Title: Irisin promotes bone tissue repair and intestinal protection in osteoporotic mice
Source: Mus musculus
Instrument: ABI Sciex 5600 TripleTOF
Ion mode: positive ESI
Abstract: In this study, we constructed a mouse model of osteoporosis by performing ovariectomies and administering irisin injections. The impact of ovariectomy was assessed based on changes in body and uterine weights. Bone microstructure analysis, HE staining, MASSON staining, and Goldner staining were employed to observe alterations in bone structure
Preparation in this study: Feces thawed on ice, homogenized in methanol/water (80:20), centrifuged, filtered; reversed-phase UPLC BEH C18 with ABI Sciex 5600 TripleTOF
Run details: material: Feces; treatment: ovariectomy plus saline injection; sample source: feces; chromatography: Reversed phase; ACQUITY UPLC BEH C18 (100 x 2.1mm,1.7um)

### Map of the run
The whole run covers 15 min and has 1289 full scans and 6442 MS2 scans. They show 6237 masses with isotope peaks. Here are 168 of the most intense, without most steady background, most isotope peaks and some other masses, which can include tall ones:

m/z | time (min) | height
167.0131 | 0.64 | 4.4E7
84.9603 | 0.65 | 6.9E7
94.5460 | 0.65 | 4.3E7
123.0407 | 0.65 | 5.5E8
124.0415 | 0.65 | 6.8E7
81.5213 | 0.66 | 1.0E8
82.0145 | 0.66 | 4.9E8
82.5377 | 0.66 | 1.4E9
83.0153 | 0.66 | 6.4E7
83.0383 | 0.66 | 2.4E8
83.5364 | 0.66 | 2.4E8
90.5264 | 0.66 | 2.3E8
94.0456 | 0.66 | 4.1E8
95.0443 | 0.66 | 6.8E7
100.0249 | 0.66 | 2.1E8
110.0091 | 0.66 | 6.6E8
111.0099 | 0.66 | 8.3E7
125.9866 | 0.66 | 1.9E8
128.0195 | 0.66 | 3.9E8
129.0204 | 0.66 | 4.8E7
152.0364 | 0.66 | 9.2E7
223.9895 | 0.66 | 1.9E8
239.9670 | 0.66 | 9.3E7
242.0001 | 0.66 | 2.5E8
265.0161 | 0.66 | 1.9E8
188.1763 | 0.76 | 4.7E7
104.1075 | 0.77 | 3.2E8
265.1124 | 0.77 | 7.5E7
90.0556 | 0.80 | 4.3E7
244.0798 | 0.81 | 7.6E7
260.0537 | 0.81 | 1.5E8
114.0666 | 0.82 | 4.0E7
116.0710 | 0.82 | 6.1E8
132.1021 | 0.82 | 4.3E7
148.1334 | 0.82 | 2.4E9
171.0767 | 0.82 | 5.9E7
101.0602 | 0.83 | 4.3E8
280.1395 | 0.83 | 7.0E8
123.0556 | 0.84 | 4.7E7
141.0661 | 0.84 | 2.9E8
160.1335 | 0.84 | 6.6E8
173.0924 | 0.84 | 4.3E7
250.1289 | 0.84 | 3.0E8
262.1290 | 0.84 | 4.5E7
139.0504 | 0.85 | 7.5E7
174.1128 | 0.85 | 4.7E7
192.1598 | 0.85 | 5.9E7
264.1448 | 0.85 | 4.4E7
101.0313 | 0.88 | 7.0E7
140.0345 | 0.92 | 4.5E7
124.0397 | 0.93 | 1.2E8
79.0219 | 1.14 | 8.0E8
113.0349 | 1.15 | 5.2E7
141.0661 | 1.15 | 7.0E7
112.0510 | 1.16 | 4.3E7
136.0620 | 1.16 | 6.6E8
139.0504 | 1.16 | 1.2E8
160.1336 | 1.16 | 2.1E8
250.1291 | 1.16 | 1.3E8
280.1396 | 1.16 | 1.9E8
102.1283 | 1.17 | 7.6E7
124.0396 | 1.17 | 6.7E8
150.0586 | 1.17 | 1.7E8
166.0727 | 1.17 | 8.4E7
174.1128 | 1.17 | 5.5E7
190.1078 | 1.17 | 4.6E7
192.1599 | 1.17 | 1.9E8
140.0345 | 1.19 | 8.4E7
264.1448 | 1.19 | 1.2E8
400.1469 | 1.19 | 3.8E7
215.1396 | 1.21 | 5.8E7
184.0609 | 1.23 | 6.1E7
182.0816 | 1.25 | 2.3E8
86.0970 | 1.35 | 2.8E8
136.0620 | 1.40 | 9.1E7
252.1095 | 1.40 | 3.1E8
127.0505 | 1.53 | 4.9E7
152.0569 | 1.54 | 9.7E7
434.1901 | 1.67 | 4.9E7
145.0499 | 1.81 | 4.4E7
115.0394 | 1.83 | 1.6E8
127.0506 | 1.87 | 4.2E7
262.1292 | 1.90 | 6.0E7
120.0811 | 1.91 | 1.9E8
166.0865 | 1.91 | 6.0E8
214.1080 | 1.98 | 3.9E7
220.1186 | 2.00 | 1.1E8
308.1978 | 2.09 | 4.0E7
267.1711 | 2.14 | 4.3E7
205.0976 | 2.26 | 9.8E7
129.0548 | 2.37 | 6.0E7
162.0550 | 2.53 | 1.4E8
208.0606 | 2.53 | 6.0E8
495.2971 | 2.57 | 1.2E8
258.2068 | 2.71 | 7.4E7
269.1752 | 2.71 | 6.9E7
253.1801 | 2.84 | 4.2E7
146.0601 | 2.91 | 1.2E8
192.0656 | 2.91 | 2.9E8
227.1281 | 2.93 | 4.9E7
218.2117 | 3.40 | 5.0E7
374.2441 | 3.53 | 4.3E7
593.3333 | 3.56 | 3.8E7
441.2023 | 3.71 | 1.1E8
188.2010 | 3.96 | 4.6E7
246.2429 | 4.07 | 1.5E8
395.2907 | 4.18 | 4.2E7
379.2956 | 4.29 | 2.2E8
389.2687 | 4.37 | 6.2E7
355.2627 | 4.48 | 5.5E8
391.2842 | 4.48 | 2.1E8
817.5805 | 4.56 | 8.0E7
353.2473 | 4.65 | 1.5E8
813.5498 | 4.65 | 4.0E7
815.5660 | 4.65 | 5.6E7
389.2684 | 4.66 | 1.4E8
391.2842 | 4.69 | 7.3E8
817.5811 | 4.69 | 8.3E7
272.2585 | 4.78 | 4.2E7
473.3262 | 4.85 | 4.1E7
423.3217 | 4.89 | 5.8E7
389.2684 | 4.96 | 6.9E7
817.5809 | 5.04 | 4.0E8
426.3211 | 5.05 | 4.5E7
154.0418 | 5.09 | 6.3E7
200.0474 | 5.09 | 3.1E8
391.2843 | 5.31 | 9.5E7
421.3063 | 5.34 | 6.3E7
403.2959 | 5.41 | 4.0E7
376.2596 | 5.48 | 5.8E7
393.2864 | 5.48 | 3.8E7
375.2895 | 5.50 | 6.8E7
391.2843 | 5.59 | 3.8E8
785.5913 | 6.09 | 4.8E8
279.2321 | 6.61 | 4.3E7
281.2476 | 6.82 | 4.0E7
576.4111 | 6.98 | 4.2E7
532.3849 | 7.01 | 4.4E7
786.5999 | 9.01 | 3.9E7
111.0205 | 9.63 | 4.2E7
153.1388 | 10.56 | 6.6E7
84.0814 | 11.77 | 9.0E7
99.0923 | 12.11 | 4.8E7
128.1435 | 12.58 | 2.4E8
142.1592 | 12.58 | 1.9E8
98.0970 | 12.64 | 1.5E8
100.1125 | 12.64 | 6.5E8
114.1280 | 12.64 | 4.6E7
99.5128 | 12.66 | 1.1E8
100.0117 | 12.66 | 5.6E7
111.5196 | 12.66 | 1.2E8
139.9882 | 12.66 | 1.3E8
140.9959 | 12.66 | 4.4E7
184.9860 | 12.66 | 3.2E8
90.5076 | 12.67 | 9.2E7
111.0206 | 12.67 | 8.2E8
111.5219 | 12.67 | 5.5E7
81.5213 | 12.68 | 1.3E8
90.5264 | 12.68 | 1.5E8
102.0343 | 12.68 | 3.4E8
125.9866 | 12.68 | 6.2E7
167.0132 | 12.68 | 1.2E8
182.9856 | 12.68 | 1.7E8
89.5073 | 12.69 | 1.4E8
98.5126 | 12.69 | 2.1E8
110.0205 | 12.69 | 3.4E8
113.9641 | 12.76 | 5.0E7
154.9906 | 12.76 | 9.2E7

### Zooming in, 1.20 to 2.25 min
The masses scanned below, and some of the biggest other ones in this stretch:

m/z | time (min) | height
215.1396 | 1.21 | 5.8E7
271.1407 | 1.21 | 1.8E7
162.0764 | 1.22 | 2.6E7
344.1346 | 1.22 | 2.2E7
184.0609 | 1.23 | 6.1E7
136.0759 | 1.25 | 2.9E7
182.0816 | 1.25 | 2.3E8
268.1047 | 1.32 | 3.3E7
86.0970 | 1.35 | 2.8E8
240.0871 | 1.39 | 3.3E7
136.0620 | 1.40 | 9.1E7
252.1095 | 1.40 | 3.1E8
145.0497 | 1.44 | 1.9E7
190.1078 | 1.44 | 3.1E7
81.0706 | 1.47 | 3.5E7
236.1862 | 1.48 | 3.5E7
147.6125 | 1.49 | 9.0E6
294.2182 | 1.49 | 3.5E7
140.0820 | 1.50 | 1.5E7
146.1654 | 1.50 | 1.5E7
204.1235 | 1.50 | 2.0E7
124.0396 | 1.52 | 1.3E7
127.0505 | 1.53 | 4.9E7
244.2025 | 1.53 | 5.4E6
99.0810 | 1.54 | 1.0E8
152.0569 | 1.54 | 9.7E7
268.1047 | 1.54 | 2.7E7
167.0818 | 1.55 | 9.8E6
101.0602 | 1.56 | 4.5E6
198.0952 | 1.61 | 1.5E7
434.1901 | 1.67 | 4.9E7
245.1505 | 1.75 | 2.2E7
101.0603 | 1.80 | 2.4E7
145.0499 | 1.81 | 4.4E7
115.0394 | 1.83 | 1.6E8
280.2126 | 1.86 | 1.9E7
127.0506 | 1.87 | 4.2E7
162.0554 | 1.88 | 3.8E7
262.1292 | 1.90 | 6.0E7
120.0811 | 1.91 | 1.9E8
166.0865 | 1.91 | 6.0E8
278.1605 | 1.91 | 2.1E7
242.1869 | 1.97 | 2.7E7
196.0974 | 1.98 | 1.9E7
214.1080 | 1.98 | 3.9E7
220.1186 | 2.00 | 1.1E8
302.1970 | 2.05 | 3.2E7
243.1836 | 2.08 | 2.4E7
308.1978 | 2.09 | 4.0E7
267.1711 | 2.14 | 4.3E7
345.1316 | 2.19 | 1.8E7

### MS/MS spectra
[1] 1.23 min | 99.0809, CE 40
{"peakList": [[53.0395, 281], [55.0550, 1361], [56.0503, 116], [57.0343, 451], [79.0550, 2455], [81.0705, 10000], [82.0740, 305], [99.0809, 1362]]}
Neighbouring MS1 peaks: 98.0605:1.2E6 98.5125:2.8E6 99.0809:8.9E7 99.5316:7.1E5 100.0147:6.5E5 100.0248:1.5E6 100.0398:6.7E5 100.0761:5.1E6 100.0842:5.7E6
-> Ion C6H11O+, likely [M+H]+ of C6H10O; structure open. (p = 0.79).
Assigned peaks: 55.0550 = C4H7+ (C2H4O lost); 57.0343 = C3H5O+ (C3H6 lost); 81.0705 = C6H9+ (H2O lost); 99.0809 = C6H11O+ precursor
Ranked candidates for C6H10O [M+H]+: Cyclohexanone, O=C1CCCCC1, p=0.18; 3-methylcyclopentanone, CC1CCC(=O)C1, p=0.08; 4-hexen-3-one, CC=CC(=O)CC, p=0.07; other, p=0.67

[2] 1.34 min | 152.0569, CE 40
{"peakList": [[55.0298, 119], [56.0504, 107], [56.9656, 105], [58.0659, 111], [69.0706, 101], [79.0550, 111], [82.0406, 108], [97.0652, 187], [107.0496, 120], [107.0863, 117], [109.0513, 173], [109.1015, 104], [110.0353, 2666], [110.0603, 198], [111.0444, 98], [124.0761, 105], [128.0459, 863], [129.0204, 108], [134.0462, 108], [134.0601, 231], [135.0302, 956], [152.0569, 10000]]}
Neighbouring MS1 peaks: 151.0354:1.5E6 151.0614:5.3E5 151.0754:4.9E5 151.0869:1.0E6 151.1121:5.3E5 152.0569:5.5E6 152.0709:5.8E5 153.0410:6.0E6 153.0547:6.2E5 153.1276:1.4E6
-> Ion formula C5H6N5O+; adduct and structure open. (p = 1.00). Likely class: Imidazopyrimidines.
Assigned peaks: 55.0298 = C2H3N2+ (C3H3N3O lost); 56.0504 = C3H6N+ (C2N4O lost); 82.0406 = C3H4N3+ (C2H2N2O lost); 109.0513 = C4H5N4+ (HNCO lost); 110.0353 = C4H4N3O+ (CH2N2 lost); 134.0462 = C5H4N5+ (H2O lost); 135.0302 = C5H3N4O+ (NH3 lost); 152.0569 = C5H6N5O+ precursor

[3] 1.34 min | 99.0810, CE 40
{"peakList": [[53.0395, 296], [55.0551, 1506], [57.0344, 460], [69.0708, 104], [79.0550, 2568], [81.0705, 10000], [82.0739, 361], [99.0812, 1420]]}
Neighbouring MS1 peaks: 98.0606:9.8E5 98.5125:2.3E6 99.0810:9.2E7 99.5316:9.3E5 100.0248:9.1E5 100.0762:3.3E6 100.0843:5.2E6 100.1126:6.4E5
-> Ion C6H11O+, likely [M+H]+ of C6H10O; structure open. (p = 0.79).
Assigned peaks: 55.0551 = C4H7+ (C2H4O lost); 57.0344 = C3H5O+ (C3H6 lost); 81.0705 = C6H9+ (H2O lost); 99.0812 = C6H11O+ precursor
Ranked candidates for C6H10O [M+H]+: Cyclohexanone, O=C1CCCCC1, p=0.18; 3-methylcyclopentanone, CC1CCC(=O)C1, p=0.08; 4-hexen-3-one, CC=CC(=O)CC, p=0.07; other, p=0.67

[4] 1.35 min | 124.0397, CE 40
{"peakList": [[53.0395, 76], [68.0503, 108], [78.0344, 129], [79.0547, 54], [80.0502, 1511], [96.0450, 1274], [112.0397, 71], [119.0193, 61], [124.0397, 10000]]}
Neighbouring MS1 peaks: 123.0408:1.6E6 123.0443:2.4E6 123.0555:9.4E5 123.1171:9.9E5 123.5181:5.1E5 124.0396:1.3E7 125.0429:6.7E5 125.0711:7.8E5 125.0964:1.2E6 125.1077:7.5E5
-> [M+H]+ of nicotinic acid (C6H5NO2); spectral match. O=C(O)c1cccnc1 Alternative with the same formula: Isonicotinic acid (O=C(O)c1ccncc1). (Organoheterocyclic compounds > Pyridines and derivatives).
Assigned peaks: 53.0395 = C4H5+ (C2HNO2 lost); 68.0503 = C4H6N+ (C2O2 lost); 78.0344 = C5H4N+ (CH2O2 lost); 80.0502 = C5H6N+ (CO2 lost); 96.0450 = C5H6NO+ (CO lost); 124.0397 = C6H6NO2+ precursor

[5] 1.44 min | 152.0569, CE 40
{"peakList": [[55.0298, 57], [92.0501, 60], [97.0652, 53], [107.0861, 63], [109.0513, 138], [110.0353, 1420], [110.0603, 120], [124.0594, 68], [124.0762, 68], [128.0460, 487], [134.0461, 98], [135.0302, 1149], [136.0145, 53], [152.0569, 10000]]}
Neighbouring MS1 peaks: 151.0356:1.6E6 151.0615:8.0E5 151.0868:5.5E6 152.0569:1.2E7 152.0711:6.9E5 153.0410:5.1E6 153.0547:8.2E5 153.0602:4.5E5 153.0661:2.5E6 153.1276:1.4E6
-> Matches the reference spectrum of guanine. Formula C5H5N5O, ion [M+H]+, structure Nc1nc(=O)c2[nH]cnc2[nH]1. Belongs to Organoheterocyclic compounds > Imidazopyrimidines.
Assigned peaks: 109.0513 = C4H5N4+ (HNCO lost); 110.0353 = C4H4N3O+ (CH2N2 lost); 134.0461 = C5H4N5+ (H2O lost); 135.0302 = C5H3N4O+ (NH3 lost); 152.0569 = C5H6N5O+ precursor

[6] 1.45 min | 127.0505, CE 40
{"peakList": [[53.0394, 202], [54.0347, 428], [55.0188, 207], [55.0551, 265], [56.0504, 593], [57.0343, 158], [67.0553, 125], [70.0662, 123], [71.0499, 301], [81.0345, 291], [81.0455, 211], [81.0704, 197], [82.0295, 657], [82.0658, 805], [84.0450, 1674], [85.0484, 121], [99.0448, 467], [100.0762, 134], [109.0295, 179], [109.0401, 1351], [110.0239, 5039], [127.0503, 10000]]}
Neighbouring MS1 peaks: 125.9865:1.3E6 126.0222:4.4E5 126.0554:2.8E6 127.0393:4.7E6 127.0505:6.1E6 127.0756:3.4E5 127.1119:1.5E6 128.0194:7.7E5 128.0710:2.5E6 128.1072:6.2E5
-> Formula C5H6N2O2, ion [M+H]+. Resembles Thymine (Cc1c[nH]c(=O)[nH]c1=O) but not peak for peak; possibly an isomer. Compound class: Organoheterocyclic compounds > Diazines.
Assigned peaks: 54.0347 = C3H4N+ (C2H3NO2 lost); 56.0504 = C3H6N+ (C2HNO2 lost); 81.0455 = C4H5N2+ (CH2O2 lost); 82.0295 = C4H4NO+ (CH3NO lost); 84.0450 = C4H6NO+ (HNCO lost); 109.0401 = C5H5N2O+ (H2O lost); 110.0239 = C5H4NO2+ (NH3 lost); 127.0503 = C5H7N2O2+ precursor

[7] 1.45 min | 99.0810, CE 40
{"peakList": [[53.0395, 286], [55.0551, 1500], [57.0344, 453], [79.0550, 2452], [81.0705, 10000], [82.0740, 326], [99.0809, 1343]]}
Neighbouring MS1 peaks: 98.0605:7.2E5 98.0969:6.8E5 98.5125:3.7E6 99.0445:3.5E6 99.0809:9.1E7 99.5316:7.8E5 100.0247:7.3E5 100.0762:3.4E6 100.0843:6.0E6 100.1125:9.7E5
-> Ion C6H11O+, likely [M+H]+ of C6H10O; structure open. (p = 0.79).
Assigned peaks: 55.0551 = C4H7+ (C2H4O lost); 57.0344 = C3H5O+ (C3H6 lost); 81.0705 = C6H9+ (H2O lost); 99.0809 = C6H11O+ precursor
Ranked candidates for C6H10O [M+H]+: Cyclohexanone, O=C1CCCCC1, p=0.18; 3-methylcyclopentanone, CC1CCC(=O)C1, p=0.08; 4-hexen-3-one, CC=CC(=O)CC, p=0.07; other, p=0.67

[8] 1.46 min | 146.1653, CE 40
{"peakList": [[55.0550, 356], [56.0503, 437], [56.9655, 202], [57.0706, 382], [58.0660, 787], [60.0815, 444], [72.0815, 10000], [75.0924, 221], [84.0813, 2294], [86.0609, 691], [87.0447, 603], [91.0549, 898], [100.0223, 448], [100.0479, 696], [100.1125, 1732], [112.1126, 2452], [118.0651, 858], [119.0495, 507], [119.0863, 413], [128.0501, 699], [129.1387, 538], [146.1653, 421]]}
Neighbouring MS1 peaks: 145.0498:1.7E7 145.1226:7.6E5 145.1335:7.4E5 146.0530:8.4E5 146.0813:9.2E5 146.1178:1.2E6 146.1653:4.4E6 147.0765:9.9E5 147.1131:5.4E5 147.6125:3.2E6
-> [M+H]+ of C7H19N3; probably spermidine, NCCCCNCCCN or a near isomer. (p = 0.77). Likely class: Organonitrogen compounds.
Assigned peaks: 56.0503 = C3H6N+; 58.0660 = C3H8N+ (C4H12N2 lost); 60.0815 = C3H10N+ (C4H10N2 lost); 72.0815 = C4H10N+ (C3H10N2 lost); 100.1125 = C6H14N+ (CH6N2 lost); 129.1387 = C7H17N2+ (NH3 lost); 146.1653 = C7H20N3+ precursor
Ranked candidates for C7H19N3 [M+H]+: spermidine, NCCCCNCCCN, p=0.44; other, p=0.56

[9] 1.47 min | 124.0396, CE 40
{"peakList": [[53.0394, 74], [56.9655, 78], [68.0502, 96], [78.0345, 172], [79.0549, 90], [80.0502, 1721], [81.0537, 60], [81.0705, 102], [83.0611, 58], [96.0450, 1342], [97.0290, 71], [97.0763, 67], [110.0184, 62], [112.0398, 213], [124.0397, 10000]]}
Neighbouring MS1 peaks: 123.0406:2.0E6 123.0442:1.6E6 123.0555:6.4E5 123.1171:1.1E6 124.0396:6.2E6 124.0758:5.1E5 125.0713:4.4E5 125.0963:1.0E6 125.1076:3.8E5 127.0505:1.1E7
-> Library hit: nicotinic acid; C6H5NO2; [M+H]+; O=C(O)c1cccnc1. The spectrum does not separate it from Isonicotinic acid (O=C(O)c1ccncc1). (Organoheterocyclic compounds / Pyridines and derivatives).
Assigned peaks: 53.0394 = C4H5+ (C2HNO2 lost); 68.0502 = C4H6N+ (C2O2 lost); 78.0345 = C5H4N+ (CH2O2 lost); 80.0502 = C5H6N+ (CO2 lost); 96.0450 = C5H6NO+ (CO lost); 124.0397 = C6H6NO2+ precursor

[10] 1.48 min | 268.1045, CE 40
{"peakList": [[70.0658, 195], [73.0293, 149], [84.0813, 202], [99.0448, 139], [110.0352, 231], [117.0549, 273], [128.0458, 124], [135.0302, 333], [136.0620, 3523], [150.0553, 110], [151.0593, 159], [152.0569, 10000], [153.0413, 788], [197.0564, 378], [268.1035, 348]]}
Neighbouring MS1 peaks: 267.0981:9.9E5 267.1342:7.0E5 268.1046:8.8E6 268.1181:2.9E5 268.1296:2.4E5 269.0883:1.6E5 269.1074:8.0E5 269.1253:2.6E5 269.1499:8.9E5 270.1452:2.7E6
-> [M+H]+ of C10H13N5O4. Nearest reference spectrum 2'-Deoxyguanosine, N=c1nc(O)c2ncn(C3CC(O)C(CO)O3)c2[nH]1; the fit is partial, so an isomer is as likely. Compound class: Nucleosides, nucleotides, and analogues > Purine nucleosides.
Assigned peaks: 73.0293 = C3H5O2+ (C7H9N5O2 lost); 99.0448 = C5H7O2+ (C5H7N5O2 lost); 110.0352 = C4H4N3O+ (C6H10N2O3 lost); 117.0549 = C5H9O3+ (C5H5N5O lost); 128.0458 = C4H6N3O2+ (C6H8N2O2 lost); 135.0302 = C5H3N4O+ (C5H11NO3 lost); 152.0569 = C5H6N5O+ (C5H8O3 lost); 153.0413 = C5H5N4O2+ (C5H9NO2 lost); 268.1035 = C10H14N5O4+ precursor

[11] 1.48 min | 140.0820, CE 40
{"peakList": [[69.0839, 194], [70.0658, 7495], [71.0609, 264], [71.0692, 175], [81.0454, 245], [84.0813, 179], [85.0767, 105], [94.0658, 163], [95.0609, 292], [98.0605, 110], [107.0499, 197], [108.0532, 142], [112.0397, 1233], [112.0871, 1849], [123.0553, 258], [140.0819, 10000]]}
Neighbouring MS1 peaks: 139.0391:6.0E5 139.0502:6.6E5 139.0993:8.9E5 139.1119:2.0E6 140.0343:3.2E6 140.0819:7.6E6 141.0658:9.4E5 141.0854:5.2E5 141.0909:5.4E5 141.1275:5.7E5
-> Ion formula C6H10N3O+; adduct and structure open. (p = 1.00).
Assigned peaks: 70.0658 = C4H8N+ (C2H2N2O lost); 112.0871 = C5H10N3+ (CO lost); 140.0819 = C6H10N3O+ precursor

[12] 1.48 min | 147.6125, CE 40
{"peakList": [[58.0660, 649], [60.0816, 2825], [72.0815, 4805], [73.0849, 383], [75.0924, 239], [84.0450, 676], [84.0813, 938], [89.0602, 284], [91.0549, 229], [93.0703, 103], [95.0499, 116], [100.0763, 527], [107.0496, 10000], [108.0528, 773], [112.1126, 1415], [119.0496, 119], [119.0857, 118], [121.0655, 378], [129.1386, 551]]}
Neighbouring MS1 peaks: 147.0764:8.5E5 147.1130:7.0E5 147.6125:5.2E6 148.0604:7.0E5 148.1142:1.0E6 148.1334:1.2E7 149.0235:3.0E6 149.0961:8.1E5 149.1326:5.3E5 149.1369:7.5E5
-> Not annotated. The spectrum may be mixed.

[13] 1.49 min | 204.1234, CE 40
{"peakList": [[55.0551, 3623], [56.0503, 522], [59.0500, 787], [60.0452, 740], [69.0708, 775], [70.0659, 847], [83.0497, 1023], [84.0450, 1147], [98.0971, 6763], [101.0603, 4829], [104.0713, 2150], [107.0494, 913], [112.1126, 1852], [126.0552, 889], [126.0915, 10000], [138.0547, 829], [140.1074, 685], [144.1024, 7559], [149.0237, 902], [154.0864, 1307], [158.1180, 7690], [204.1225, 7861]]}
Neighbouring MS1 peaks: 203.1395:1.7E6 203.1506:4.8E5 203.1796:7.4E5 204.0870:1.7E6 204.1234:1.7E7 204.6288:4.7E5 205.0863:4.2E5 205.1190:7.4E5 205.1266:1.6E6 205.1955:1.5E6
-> Ion formula C9H18NO4+; adduct and structure open. (p = 1.00). Likely class: Carboxylic acids and derivatives.
Assigned peaks: 55.0551 = C4H7+ (C5H11NO4 lost); 56.0503 = C3H6N+ (C6H12O4 lost); 59.0500 = C3H7O+ (C6H11NO3 lost); 60.0452 = C2H6NO+ (C7H12O3 lost); 69.0708 = C5H9+ (C4H9NO4 lost); 70.0659 = C4H8N+ (C5H10O4 lost); 83.0497 = C5H7O+ (C4H11NO3 lost); 84.0450 = C4H6NO+ (C5H12O3 lost); 98.0971 = C6H12N+ (C3H6O4 lost); 101.0603 = C5H9O2+ (C4H9NO2 lost); 104.0713 = C4H10NO2+ (C5H8O2 lost); 107.0494 = C7H7O+; 112.1126 = C7H14N+ (C2H4O4 lost); 126.0552 = C6H8NO2+; 126.0915 = C7H12NO+ (C2H6O3 lost); 138.0547 = C7H8NO2+; 140.1074 = C8H14NO+ (CH2O2 + H2O lost); 144.1024 = C7H14NO2+ (C2H4O2 lost); 154.0864 = C8H12NO2+; 158.1180 = C8H16NO2+ (CH2O2 lost); 204.1225 = C9H18NO4+ precursor

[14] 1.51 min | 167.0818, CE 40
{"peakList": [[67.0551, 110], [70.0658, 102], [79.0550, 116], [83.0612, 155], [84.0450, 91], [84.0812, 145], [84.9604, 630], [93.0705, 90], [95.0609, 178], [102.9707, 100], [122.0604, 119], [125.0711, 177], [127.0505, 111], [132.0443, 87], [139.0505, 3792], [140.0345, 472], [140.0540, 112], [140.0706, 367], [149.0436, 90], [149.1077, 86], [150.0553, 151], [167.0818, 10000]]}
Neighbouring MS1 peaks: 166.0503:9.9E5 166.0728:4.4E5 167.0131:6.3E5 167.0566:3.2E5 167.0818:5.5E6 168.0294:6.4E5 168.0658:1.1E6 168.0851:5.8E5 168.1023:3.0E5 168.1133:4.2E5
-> Ion formula C8H11N2O2+; adduct and structure open. (p = 0.98).
Assigned peaks: 83.0612 = C4H7N2+ (C4H4O2 lost); 95.0609 = C5H7N2+ (C3H4O2 lost); 125.0711 = C6H9N2O+ (C2H2O lost); 139.0505 = C6H7N2O2+ (C2H4 lost); 140.0706 = C7H10NO2+ (HCN lost); 167.0818 = C8H11N2O2+ precursor

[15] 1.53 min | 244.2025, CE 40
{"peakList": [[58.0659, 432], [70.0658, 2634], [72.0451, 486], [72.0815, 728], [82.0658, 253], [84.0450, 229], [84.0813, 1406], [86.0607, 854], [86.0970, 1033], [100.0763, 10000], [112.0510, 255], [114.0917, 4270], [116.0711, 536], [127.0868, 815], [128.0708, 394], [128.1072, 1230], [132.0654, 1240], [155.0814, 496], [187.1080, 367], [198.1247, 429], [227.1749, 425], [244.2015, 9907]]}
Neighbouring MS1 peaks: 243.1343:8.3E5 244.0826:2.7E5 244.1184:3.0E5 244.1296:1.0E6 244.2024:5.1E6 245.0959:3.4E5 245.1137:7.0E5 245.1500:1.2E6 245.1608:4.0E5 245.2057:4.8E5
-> Ion C12H26N3O2+, likely [M+H]+ of C12H25N3O2; structure open. (p = 0.96). Likely class: Carboxylic acids and derivatives.
Assigned peaks: 58.0659 = C3H8N+ (C9H18N2O2 lost); 70.0658 = C4H8N+ (C8H18N2O2 lost); 72.0451 = C3H6NO+ (C9H20N2O lost); 72.0815 = C4H10N+ (C8H16N2O2 lost); 84.0813 = C5H10N+ (C7H16N2O2 lost); 86.0607 = C4H8NO+ (C8H18N2O lost); 86.0970 = C5H12N+ (C7H14N2O2 lost); 100.0763 = C5H10NO+ (C7H16N2O lost); 114.0917 = C6H12NO+ (C6H14N2O lost); 116.0711 = C5H10NO2+ (C7H16N2 lost); 127.0868 = C6H11N2O+ (C6H15NO lost); 128.1072 = C7H14NO+ (C5H12N2O lost); 244.2015 = C12H26N3O2+ precursor
Ranked candidates for C12H25N3O2 [M+H]+: CCC(=O)NCCCCNCCCNC(C)=O (in silico), p=0.17; CCC(=O)NCCCNCCCCNC(C)=O (in silico), p=0.04; other, p=0.79

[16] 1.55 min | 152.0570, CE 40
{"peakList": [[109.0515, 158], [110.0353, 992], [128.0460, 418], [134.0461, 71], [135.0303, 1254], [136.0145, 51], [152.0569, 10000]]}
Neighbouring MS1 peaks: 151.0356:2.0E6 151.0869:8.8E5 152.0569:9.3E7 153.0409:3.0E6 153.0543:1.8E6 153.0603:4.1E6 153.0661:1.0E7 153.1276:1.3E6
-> [M+H]+, C5H5N5O, Nc1nc(=O)c2[nH]cnc2[nH]1, guanine [level 2]. Class: Imidazopyrimidines.
Assigned peaks: 109.0515 = C4H5N4+ (HNCO lost); 110.0353 = C4H4N3O+ (CH2N2 lost); 134.0461 = C5H4N5+ (H2O lost); 135.0303 = C5H3N4O+ (NH3 lost); 152.0569 = C5H6N5O+ precursor

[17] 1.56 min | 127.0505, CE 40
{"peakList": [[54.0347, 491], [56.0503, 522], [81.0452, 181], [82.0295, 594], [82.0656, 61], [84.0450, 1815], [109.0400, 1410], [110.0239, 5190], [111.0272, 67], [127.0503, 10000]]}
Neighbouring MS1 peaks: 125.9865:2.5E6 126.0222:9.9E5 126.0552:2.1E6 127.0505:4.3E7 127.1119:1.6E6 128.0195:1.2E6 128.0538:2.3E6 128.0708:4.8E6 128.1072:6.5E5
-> Thymine, C5H6N2O2, [M+H]+, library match (level 2). SMILES Cc1c[nH]c(=O)[nH]c1=O. Belongs to Organoheterocyclic compounds / Diazines.
Assigned peaks: 54.0347 = C3H4N+ (C2H3NO2 lost); 56.0503 = C3H6N+ (C2HNO2 lost); 81.0452 = C4H5N2+ (CH2O2 lost); 82.0295 = C4H4NO+ (CH3NO lost); 84.0450 = C4H6NO+ (HNCO lost); 109.0400 = C5H5N2O+ (H2O lost); 110.0239 = C5H4NO2+ (NH3 lost); 127.0503 = C5H7N2O2+ precursor

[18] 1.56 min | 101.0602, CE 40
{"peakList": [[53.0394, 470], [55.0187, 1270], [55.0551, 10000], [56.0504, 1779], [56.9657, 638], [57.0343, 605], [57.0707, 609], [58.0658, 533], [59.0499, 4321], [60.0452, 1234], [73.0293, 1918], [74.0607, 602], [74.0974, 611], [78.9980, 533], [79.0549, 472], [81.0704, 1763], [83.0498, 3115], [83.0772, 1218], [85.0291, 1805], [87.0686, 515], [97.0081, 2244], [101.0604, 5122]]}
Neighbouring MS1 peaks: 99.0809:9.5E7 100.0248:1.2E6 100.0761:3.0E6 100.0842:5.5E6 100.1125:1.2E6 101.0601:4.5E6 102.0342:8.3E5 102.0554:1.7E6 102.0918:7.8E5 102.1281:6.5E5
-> Ion C5H9O2+, likely [M+H]+ of C5H8O2; structure open. (p = 1.00).
Assigned peaks: 53.0394 = C4H5+ (CH4O2 lost); 55.0187 = C3H3O+ (C2H6O lost); 55.0551 = C4H7+ (CH2O2 lost); 57.0343 = C3H5O+ (C2H4O lost); 57.0707 = C4H9+ (CO2 lost); 59.0499 = C3H7O+ (C2H2O lost); 73.0293 = C3H5O2+ (C2H4 lost); 83.0498 = C5H7O+ (H2O lost); 85.0291 = C4H5O2+ (CH4 lost); 101.0604 = C5H9O2+ precursor

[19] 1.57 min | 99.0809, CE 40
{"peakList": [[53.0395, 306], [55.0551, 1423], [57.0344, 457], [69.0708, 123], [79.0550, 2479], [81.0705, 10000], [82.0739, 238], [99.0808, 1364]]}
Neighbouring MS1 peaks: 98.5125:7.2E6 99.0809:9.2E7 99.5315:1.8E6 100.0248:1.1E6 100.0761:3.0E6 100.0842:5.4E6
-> Ion C6H11O+, likely [M+H]+ of C6H10O; structure open. (p = 0.79).
Assigned peaks: 55.0551 = C4H7+ (C2H4O lost); 57.0344 = C3H5O+ (C3H6 lost); 81.0705 = C6H9+ (H2O lost); 99.0808 = C6H11O+ precursor
Ranked candidates for C6H10O [M+H]+: Cyclohexanone, O=C1CCCCC1, p=0.18; 3-methylcyclopentanone, CC1CCC(=O)C1, p=0.08; 4-hexen-3-one, CC=CC(=O)CC, p=0.07; other, p=0.67

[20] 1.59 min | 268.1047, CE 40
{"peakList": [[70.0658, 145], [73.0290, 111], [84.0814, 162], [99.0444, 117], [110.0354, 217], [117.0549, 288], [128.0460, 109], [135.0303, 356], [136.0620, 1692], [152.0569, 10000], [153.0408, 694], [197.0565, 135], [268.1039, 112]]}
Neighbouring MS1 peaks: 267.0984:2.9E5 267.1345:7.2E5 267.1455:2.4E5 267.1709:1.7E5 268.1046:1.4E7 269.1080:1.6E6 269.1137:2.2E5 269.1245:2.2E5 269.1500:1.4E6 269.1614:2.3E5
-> Putatively 2'-Deoxyguanosine (C10H13N5O4, [M+H]+): N=c1nc(O)c2ncn(C3CC(O)C(CO)O3)c2[nH]1. Class: Purine nucleosides.
Assigned peaks: 73.0290 = C3H5O2+ (C7H9N5O2 lost); 99.0444 = C5H7O2+ (C5H7N5O2 lost); 110.0354 = C4H4N3O+ (C6H10N2O3 lost); 117.0549 = C5H9O3+ (C5H5N5O lost); 128.0460 = C4H6N3O2+ (C6H8N2O2 lost); 135.0303 = C5H3N4O+ (C5H11NO3 lost); 152.0569 = C5H6N5O+ (C5H8O3 lost); 153.0408 = C5H5N4O2+ (C5H9NO2 lost); 268.1039 = C10H14N5O4+ precursor

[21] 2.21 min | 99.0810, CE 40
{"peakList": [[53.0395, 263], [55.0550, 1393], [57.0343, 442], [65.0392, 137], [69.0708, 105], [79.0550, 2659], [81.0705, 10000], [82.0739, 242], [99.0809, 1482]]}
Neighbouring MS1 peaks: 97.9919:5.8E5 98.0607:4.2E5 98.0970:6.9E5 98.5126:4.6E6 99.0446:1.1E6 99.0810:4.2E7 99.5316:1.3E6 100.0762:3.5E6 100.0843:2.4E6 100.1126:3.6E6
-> Ion C6H11O+, likely [M+H]+ of C6H10O; structure open. (p = 0.79).
Assigned peaks: 55.0550 = C4H7+ (C2H4O lost); 57.0343 = C3H5O+ (C3H6 lost); 81.0705 = C6H9+ (H2O lost); 99.0809 = C6H11O+ precursor
Ranked candidates for C6H10O [M+H]+: Cyclohexanone, O=C1CCCCC1, p=0.18; 3-methylcyclopentanone, CC1CCC(=O)C1, p=0.08; 4-hexen-3-one, CC=CC(=O)CC, p=0.07; other, p=0.67

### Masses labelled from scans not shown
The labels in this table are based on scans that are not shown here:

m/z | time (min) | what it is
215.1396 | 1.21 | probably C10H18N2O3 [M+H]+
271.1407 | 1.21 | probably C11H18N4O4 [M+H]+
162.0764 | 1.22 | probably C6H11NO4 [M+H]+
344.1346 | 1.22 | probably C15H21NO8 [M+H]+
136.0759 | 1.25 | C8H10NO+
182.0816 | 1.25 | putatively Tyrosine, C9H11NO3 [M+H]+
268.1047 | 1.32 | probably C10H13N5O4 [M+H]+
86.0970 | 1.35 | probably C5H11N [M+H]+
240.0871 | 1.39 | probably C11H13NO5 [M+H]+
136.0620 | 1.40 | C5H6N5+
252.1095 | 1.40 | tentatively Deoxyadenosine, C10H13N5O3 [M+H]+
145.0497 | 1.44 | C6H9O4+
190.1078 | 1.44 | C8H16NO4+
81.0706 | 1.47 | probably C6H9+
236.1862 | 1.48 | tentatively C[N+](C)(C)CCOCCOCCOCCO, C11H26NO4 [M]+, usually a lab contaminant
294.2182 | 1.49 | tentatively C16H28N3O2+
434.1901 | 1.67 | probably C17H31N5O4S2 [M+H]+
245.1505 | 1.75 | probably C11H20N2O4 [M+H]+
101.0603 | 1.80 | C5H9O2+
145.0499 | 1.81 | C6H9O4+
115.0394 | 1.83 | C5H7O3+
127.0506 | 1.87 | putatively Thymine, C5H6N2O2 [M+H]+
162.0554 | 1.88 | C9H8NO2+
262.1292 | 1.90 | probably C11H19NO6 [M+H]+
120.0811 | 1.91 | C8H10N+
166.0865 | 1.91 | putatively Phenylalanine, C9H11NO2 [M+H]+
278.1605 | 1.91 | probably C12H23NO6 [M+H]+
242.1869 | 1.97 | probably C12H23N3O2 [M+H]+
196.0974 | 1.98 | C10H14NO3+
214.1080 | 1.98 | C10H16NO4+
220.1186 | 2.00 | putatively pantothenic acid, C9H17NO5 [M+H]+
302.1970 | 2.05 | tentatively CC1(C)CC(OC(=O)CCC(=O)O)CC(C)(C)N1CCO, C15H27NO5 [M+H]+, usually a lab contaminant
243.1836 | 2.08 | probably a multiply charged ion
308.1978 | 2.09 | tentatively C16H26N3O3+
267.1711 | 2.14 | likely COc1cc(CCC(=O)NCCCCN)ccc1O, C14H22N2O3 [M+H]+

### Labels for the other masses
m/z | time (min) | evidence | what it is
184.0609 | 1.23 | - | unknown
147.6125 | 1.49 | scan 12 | unknown
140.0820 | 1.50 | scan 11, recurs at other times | C6H10N3O+ (perhaps background, or a peak's tail)
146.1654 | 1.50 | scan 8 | likely spermidine or an isomer, C7H19N3 [M+H]+
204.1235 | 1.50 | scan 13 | C9H18NO4+
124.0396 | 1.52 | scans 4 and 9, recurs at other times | putatively nicotinic acid or an isomer, C6H5NO2 [M+H]+ (perhaps background, or a peak's tail)
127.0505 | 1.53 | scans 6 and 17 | putatively Thymine, C5H6N2O2 [M+H]+
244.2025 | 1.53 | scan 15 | probably C12H25N3O2 [M+H]+
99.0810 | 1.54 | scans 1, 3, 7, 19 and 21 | probably C6H10O [M+H]+
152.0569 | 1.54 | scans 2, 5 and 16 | putatively guanine, C5H5N5O [M+H]+
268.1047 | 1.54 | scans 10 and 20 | putatively 2'-Deoxyguanosine, C10H13N5O4 [M+H]+
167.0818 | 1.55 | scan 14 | C8H11N2O2+
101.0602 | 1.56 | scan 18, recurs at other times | probably C5H8O2 [M+H]+ (perhaps background, or a peak's tail)
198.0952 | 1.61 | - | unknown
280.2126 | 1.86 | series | probably an ethoxylated polymer, one of a series 44.026 Da apart in neutral mass
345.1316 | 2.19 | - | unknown